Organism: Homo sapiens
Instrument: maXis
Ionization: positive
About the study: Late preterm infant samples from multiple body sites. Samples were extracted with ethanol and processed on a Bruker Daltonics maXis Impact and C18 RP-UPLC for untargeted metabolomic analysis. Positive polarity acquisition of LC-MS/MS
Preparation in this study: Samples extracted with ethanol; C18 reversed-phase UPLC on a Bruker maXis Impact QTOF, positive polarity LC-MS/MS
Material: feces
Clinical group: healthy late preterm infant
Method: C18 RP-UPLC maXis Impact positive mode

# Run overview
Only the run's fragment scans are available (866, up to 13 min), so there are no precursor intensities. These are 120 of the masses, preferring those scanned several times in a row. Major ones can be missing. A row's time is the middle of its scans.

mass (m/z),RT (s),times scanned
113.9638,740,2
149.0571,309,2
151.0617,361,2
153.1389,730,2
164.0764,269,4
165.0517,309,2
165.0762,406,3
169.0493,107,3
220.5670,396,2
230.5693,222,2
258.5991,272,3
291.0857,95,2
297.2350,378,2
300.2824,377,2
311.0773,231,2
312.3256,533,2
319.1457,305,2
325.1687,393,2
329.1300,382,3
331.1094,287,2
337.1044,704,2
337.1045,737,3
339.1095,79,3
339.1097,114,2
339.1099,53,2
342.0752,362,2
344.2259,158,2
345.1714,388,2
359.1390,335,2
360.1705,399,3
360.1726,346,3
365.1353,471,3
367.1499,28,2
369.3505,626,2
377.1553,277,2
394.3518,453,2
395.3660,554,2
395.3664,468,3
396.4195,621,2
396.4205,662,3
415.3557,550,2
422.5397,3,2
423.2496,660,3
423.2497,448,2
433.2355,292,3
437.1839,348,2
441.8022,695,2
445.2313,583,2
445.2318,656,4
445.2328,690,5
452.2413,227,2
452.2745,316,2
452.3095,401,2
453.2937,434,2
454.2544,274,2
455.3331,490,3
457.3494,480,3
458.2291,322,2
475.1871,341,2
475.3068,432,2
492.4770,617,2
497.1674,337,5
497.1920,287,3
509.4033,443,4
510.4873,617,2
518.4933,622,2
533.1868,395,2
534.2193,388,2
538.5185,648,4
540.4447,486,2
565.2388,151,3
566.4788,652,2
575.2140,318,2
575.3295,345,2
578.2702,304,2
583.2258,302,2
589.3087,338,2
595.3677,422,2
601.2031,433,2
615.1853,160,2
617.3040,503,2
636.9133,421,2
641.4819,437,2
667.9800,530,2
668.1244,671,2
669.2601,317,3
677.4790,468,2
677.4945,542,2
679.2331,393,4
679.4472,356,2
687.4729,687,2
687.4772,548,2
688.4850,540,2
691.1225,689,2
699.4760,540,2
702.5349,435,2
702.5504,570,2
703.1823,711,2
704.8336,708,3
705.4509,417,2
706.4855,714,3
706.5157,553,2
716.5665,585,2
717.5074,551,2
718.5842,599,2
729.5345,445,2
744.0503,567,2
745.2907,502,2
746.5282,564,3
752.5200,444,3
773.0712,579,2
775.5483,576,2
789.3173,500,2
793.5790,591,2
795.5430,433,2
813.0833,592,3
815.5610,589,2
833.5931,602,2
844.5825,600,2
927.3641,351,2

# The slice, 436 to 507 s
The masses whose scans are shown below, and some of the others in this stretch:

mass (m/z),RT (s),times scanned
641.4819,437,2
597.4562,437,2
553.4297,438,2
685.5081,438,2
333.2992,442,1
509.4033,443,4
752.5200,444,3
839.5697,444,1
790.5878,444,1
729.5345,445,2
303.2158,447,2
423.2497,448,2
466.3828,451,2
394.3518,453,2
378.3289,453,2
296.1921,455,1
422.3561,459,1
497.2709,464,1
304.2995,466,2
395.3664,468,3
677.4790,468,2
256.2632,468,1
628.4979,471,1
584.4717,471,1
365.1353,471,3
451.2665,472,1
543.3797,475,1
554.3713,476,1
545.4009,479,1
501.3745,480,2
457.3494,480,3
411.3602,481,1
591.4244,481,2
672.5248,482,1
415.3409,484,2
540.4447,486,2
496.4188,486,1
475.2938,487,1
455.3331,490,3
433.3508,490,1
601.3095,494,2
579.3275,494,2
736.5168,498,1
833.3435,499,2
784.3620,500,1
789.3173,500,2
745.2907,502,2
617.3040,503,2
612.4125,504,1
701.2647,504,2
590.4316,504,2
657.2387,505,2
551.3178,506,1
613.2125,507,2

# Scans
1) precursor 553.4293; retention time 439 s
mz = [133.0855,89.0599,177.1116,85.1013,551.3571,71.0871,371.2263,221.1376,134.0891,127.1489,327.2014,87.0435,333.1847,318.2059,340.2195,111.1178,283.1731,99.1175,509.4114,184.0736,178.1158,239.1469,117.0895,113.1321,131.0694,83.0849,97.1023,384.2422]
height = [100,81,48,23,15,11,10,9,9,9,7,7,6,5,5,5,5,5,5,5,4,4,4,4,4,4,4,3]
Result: C29H61O9+; most likely C29H60O9 as [M+H]+. No structure assigned. (p = 0.93). Class: Organooxygen compounds.
Fragment ions:
- 371.2263 C16H35O9+ (loss of C13H26)
- 327.2014 C14H31O8+
- 283.1731 C12H27O7+
- 239.1469 C10H23O6+
- 221.1376 C10H21O5+
- 177.1116 C8H17O4+
- 133.0855 C6H13O3+
- 127.1489 C9H19+
- 117.0895 C6H13O2+
- 111.1178 C8H15+
- 99.1175 C7H15+
- 89.0599 C4H9O2+
- 87.0435 C4H7O2+
- 85.1013 C6H13+
- 71.0871 C5H11+
Structure candidates for C29H60O9 [M+H]+, most likely first:
- CCCCCCCCCCCCCOCCOCCOCCOCCOCCOCCOCCOCCO, p=36%
- CC(C)CCCCCCCCCCOCCOCCOCCOCCOCCOCCOCCOCCO, p=5%
- not listed, p=59%

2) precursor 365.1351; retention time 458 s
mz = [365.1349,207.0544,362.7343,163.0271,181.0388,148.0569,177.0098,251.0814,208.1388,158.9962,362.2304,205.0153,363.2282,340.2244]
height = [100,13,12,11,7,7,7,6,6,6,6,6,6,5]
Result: Best ion formula, uncertain: C20H22NaO5+. This scan alone may not settle the call.

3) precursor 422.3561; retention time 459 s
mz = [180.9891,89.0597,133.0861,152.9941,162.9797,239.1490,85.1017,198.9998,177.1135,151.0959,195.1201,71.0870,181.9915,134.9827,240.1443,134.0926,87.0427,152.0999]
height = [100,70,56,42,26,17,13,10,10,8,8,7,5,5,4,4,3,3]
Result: By mass alone: 89.0597 C4H9O2+, 85.1017 C6H13+, 71.0870 C5H11+. Often a marker: 89.0597 (polyethylene glycol unit); isomers are possible.

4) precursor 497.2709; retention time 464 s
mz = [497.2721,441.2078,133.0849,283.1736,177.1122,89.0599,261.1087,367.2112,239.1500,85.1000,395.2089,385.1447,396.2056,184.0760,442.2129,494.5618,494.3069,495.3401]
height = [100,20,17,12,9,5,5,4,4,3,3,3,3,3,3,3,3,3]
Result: Best ion formula, uncertain: C24H42NaO9+. This scan alone may not settle the call. (p = 0.75).
Fragment ions:
- 497.2721 C24H42NaO9+ (precursor)
- 441.2078 C20H34NaO9+ (loss of C4H8)
- 395.2089 C21H31O7+
- 385.1447 C16H26NaO9+ (loss of C8H16)
- 283.1736 C12H27O7+
- 239.1500 C10H23O6+
- 177.1122 C8H17O4+
- 133.0849 C6H13O3+
- 89.0599 C4H9O2+
- 85.1000 C6H13+

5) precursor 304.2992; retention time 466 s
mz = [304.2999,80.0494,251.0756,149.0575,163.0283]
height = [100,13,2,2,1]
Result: Ion formula C21H38N+; adduct and structure open. (p = 1.00). Class: Pyridines and derivatives.
Fragment ions:
- 304.2999 C21H38N+ (precursor)
- 80.0494 C5H6N+

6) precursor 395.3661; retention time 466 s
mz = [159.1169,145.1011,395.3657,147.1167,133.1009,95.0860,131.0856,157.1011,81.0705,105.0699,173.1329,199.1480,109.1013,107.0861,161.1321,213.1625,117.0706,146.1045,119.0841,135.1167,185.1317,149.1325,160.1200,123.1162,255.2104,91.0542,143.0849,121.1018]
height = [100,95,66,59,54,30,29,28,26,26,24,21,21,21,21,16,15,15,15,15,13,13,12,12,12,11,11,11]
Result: C29H47+; most likely C29H50O2 as [M+H-2H2O]+. No structure assigned. (p = 0.90). Class: Steroids and steroid derivatives.
Fragment ions:
- 395.3657 C29H47+ (precursor)
- 255.2104 C19H27+ (loss of C10H20)
- 213.1625 C16H21+ (loss of C13H26)
- 199.1480 C15H19+ (loss of C14H28)
- 185.1317 C14H17+
- 173.1329 C13H17+
- 161.1321 C12H17+
- 159.1169 C12H15+
- 157.1011 C12H13+
- 149.1325 C11H17+
- 147.1167 C11H15+
- 145.1011 C11H13+
- 143.0849 C11H11+
- 135.1167 C10H15+
- 133.1009 C10H13+
- 131.0856 C10H11+
- 123.1162 C9H15+
- 121.1018 C9H13+
- 119.0841 C9H11+
- 117.0706 C9H9+
- 109.1013 C8H13+
- 107.0861 C8H11+
- 105.0699 C8H9+
- 95.0860 C7H11+
- 91.0542 C7H7+
- 81.0705 C6H9+

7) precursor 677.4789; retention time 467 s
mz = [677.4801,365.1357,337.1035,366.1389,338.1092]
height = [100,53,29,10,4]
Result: Best ion formula, uncertain: C34H70NaO11+. This ion alone may not settle the call.

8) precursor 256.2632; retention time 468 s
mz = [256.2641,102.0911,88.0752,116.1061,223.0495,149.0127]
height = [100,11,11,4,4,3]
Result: [M+H]+ of C16H33NO; a weak lead is Palmitamide, CCCCCCCCCCCCCCCC(N)=O or something close to it. (p = 0.52).
Fragment ions:
- 256.2641 C16H34NO+ (precursor)
- 116.1061 C6H14NO+ (loss of C10H20)
- 102.0911 C5H12NO+ (loss of C11H22)
- 88.0752 C4H10NO+ (loss of C12H24)
Structure candidates for C16H33NO [M+H]+, most likely first:
- Palmitamide, CCCCCCCCCCCCCCCC(N)=O, p=41%
- not listed, p=59%

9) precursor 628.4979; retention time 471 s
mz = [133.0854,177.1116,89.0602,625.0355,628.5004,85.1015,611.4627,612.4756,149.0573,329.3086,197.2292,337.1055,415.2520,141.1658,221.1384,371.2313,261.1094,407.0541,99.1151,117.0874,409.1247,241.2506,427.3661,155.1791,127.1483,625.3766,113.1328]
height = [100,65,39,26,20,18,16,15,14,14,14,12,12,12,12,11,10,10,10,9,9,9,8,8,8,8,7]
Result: C32H70NO10+; most likely C32H66O10 as [M+NH4]+. No structure assigned. (p = 0.95). Class: Organooxygen compounds.
Fragment ions:
- 628.5004 C32H70NO10+ (precursor)
- 415.2520 C18H39O10+
- 371.2313 C16H35O9+
- 241.2506 C16H33O+
- 221.1384 C10H21O5+
- 177.1116 C8H17O4+
- 155.1791 C11H23+
- 133.0854 C6H13O3+
- 127.1483 C9H19+
- 113.1328 C8H17+
- 99.1151 C7H15+
- 89.0602 C4H9O2+
- 85.1015 C6H13+

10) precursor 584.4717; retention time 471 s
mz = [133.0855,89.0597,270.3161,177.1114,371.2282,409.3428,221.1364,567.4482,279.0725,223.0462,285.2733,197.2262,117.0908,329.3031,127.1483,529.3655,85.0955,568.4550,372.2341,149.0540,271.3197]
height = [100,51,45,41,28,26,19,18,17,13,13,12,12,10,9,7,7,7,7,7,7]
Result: Best ion formula, uncertain: C30H66NO9+. (p = 0.71).
Fragment ions:
- 567.4482 C30H63O9+ (loss of NH3)
- 371.2282 C16H35O9+
- 270.3161 C18H40N+
- 221.1364 C10H21O5+
- 197.2262 C14H29+
- 177.1114 C8H17O4+
- 133.0855 C6H13O3+
- 127.1483 C9H19+
- 117.0908 C6H13O2+
- 89.0597 C4H9O2+

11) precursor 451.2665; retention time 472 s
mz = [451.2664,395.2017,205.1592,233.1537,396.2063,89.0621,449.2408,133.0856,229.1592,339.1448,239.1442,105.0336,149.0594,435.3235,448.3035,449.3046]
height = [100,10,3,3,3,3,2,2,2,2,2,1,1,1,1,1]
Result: C23H40NaO7+; most likely C23H40O7 as [M+Na]+. No structure assigned. This ion alone may not settle the call. (p = 0.77).
Fragment ions:
- 451.2664 C23H40NaO7+ (precursor)
- 395.2017 C19H32NaO7+ (loss of C4H8)
- 339.1448 C15H24NaO7+ (loss of C8H16)
- 239.1442 C17H19O+
- 233.1537 C15H21O2+
- 229.1592 C16H21O+
- 205.1592 C14H21O+
- 149.0594 C9H9O2+
- 133.0856 C6H13O3+
- 105.0336 C7H5O+

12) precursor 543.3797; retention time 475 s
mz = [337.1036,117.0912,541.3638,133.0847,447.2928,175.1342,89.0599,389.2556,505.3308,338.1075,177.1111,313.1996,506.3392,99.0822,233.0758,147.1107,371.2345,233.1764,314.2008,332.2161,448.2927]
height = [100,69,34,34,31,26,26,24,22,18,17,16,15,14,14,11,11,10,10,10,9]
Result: By mass alone: 147.1107 C6H15N2O2+, 99.0822 C6H11O+, 89.0599 C4H9O2+. Often a marker: 89.0599 (polyethylene glycol unit); isomers are possible.

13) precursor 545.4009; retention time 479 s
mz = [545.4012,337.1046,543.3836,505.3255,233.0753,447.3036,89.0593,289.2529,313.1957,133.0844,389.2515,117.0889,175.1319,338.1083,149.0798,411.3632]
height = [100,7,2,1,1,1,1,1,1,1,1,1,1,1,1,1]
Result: Best ion formula, uncertain: C28H58NaO8+. This ion alone may not settle the call.

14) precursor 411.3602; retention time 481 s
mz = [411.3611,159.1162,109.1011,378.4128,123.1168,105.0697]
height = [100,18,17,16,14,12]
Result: Best ion formula, uncertain: C29H47O+. (p = 0.81).
Fragment ions:
- 411.3611 C29H47O+ (precursor)
- 159.1162 C12H15+
- 123.1168 C9H15+
- 109.1011 C8H13+
- 105.0697 C8H9+
Structure candidates for C29H46O [M+H]+, most likely first:
- 4alpha-methyl-5alpha-ergosta-8,14,24(28)-trien-3beta-ol, C=C(CCC(C)C1CC=C2C3=C(CCC21C)C1(C)CCC(O)C(C)C1CC3)C(C)C, p=35%
- C=C(C)CCCC(C)C1CC=C2C3=C(CCC21C)C1(C)CCC(O)C(C)(C)C1CC3, p=8%
- CCCCCCCCC(=O)CCC=C(C)C=CC=C(C)C=CC1=C(C)CCCC1C, p=6%
- not listed, p=51%

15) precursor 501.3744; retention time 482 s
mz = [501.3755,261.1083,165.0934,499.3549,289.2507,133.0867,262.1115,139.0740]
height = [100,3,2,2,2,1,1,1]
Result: Best ion formula, uncertain: C26H54NaO7+. This ion alone may not settle the call.

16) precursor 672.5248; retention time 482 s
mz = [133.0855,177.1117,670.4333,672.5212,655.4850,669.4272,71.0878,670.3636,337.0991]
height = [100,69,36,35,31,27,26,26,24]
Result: Ion formula C34H74NO11+; adduct and structure open. This scan alone may not settle the call.

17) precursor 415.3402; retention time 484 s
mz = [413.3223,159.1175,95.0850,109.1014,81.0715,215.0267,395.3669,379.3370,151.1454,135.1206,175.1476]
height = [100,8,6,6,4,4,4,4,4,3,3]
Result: Best ion formula, uncertain: C24H47O5+. This ion alone may not settle the call.

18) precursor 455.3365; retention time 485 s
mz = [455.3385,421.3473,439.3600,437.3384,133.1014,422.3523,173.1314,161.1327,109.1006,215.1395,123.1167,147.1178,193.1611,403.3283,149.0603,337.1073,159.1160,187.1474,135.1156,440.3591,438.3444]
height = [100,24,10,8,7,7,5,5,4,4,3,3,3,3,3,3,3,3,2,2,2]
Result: Best ion formula, uncertain: C24H48NaO6+. This ion alone may not settle the call.

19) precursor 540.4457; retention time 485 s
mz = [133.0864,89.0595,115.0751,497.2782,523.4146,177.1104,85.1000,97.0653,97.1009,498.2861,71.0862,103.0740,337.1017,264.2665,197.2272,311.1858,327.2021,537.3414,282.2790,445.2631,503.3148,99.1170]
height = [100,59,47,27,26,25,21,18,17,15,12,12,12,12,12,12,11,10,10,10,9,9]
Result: [M+NH4]+ of C28H58O8; a weak lead is CCCCCCCCCCCCCCOCCOCCOCCOCCOCCOCCOCCO or something close to it. This scan alone may not settle the call. (p = 0.53).
Fragment ions:
- 523.4146 C28H59O8+ (loss of NH3)
- 327.2021 C14H31O8+
- 282.2790 C18H36NO+
- 264.2665 C18H34N+
- 197.2272 C14H29+
- 115.0751 C6H11O2+
- 103.0740 C5H11O2+
- 99.1170 C7H15+
- 97.1009 C7H13+
- 97.0653 C6H9O+
- 85.1000 C6H13+
- 71.0862 C5H11+

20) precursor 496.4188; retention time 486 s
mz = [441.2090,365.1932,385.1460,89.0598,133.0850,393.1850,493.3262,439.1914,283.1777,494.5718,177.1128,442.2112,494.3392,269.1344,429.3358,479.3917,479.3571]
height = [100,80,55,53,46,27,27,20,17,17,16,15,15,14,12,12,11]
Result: Best ion formula, uncertain: C26H58NO7+. This scan alone may not settle the call. Much of the strong signal is not assigned to this ion.

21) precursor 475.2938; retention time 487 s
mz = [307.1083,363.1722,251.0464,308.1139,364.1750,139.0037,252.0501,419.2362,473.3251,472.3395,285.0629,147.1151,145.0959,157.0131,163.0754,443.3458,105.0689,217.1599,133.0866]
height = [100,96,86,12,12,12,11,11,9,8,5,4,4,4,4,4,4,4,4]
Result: [M+H]+ of C28H43O4P; best candidate, uncertain: bis(2,4-ditert-butylphenyl) hydrogen phosphate, CC(C)(C)c1ccc(OP(=O)(O)Oc2ccc(C(C)(C)C)cc2C(C)(C)C)c(C(C)(C)C)c1. (p = 0.57). Class: Organic phosphoric acids and derivatives.
Fragment ions:
- 419.2362 C24H36O4P+ (loss of C4H8)
- 363.1722 C20H28O4P+ (loss of C8H16)
- 307.1083 C16H20O4P+ (loss of C12H24)
- 147.1151 C11H15+
Structure candidates for C28H43O4P [M+H]+, most likely first:
- bis(2,4-ditert-butylphenyl) hydrogen phosphate, CC(C)(C)c1ccc(OP(=O)(O)Oc2ccc(C(C)(C)C)cc2C(C)(C)C)c(C(C)(C)C)c1, p=57%
- not listed, p=43%

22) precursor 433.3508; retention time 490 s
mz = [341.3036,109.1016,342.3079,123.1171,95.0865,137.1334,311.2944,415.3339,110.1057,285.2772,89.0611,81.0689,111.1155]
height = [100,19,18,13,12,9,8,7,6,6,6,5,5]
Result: [M+H]+ of C24H48O6; a weak lead is 3-(2,3-Dihydroxypropoxy)-2-hydroxypropyl stearate, CCCCCCCCCCCCCCCCCC(=O)OCC(O)COCC(O)CO or something close to it. (p = 0.54). Class: Glycerolipids.
Fragment ions:
- 341.3036 C21H41O3+ (loss of C3H8O3)
- 311.2944 C20H39O2+ (loss of C4H10O4)
- 285.2772 C18H37O2+ (loss of C6H12O4)
- 137.1334 C10H17+
- 123.1171 C9H15+
- 111.1155 C8H15+
- 109.1016 C8H13+
- 95.0865 C7H11+
- 81.0689 C6H9+

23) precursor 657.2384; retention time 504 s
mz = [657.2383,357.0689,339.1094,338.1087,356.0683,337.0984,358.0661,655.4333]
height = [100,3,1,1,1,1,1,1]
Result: Ranked ion formulas (unconfirmed): C30H41O16+ 0.26.

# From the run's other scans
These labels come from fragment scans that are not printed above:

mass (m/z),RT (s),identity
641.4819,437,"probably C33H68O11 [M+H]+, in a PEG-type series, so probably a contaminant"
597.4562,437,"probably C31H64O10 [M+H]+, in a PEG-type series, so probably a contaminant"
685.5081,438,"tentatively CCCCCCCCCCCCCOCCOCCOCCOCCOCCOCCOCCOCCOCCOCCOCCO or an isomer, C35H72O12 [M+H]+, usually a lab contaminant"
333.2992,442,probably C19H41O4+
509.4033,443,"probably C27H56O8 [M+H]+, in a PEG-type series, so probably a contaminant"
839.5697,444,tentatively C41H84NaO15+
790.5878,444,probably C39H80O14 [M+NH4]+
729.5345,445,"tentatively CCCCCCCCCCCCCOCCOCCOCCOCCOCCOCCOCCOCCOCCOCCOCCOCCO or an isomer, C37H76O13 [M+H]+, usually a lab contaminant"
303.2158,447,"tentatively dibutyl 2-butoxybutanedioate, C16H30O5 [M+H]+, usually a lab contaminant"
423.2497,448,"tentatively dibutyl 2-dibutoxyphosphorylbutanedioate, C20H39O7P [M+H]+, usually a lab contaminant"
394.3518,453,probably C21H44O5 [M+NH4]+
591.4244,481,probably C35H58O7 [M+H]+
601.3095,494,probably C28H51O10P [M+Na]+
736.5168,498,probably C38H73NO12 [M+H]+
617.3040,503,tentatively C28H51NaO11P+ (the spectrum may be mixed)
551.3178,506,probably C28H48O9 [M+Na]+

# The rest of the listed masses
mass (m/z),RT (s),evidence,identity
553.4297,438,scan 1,"probably C29H60O9 [M+H]+, in a PEG-type series, so probably a contaminant"
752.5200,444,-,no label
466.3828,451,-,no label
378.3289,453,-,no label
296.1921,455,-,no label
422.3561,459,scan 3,no label
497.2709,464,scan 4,tentatively C24H42NaO9+
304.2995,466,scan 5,C21H38N+
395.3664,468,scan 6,probably C29H50O2 [M+H-2H2O]+
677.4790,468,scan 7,tentatively C34H70NaO11+
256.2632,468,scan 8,"tentatively Palmitamide or an isomer, C16H33NO [M+H]+, usually a lab contaminant"
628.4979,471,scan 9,"probably C32H66O10 [M+NH4]+, in a PEG-type series, so probably a contaminant"
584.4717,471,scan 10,"tentatively C30H66NO9+, in a PEG-type series, so probably a contaminant"
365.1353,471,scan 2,tentatively C20H22NaO5+
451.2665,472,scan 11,probably C23H40O7 [M+Na]+
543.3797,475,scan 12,no label
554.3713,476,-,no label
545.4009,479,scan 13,tentatively C28H58NaO8+
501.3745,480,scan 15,tentatively C26H54NaO7+
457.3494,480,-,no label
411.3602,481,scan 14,tentatively C29H47O+
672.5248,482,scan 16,"probably C34H74NO11+, in a PEG-type series, so probably a contaminant"
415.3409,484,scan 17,tentatively C24H47O5+
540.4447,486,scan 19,"tentatively CCCCCCCCCCCCCCOCCOCCOCCOCCOCCOCCOCCO or an isomer, C28H58O8 [M+NH4]+, usually a lab contaminant"
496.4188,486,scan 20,"tentatively C26H58NO7+ (the spectrum may be mixed), in a PEG-type series, so probably a contaminant"
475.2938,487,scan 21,"tentatively bis(2,4-ditert-butylphenyl) hydrogen phosphate, C28H43O4P [M+H]+, usually a lab contaminant"
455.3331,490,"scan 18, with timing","probably [M+Na]+ of the molecule that gives 433.3508 (C24H48O6), usually a lab contaminant"
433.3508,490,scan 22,"tentatively 3-(2,3-Dihydroxypropoxy)-2-hydroxypropyl stearate or an isomer, C24H48O6 [M+H]+, usually a lab contaminant"
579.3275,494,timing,probably [M+H]+ of the molecule that gives 601.3095 (C28H51O10P)
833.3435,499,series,"likely a PEG-type polymer or detergent, one of a series 44.026 Da apart in neutral mass"
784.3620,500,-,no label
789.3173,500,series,"likely a PEG-type polymer or detergent, one of a series 44.026 Da apart in neutral mass"
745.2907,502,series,"likely a PEG-type polymer or detergent, one of a series 44.026 Da apart in neutral mass"
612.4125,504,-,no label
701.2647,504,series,"likely a PEG-type polymer or detergent, one of a series 44.026 Da apart in neutral mass"
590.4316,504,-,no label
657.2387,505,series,"likely a PEG-type polymer or detergent, one of a series 44.026 Da apart in neutral mass"
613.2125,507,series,"likely a PEG-type polymer or detergent, one of a series 44.026 Da apart in neutral mass"

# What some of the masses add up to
- At 490 s, 2 masses probably come from one molecule, tentatively 3-(2,3-Dihydroxypropoxy)-2-hydroxypropyl stearate or an isomer (C24H48O6), usually a lab contaminant: 433.3508 [M+H]+ and 455.3331 [M+Na]+.
- At 494 s, 2 masses probably come from one molecule, C28H51O10P: 601.3095 [M+Na]+ and 579.3275 [M+H]+.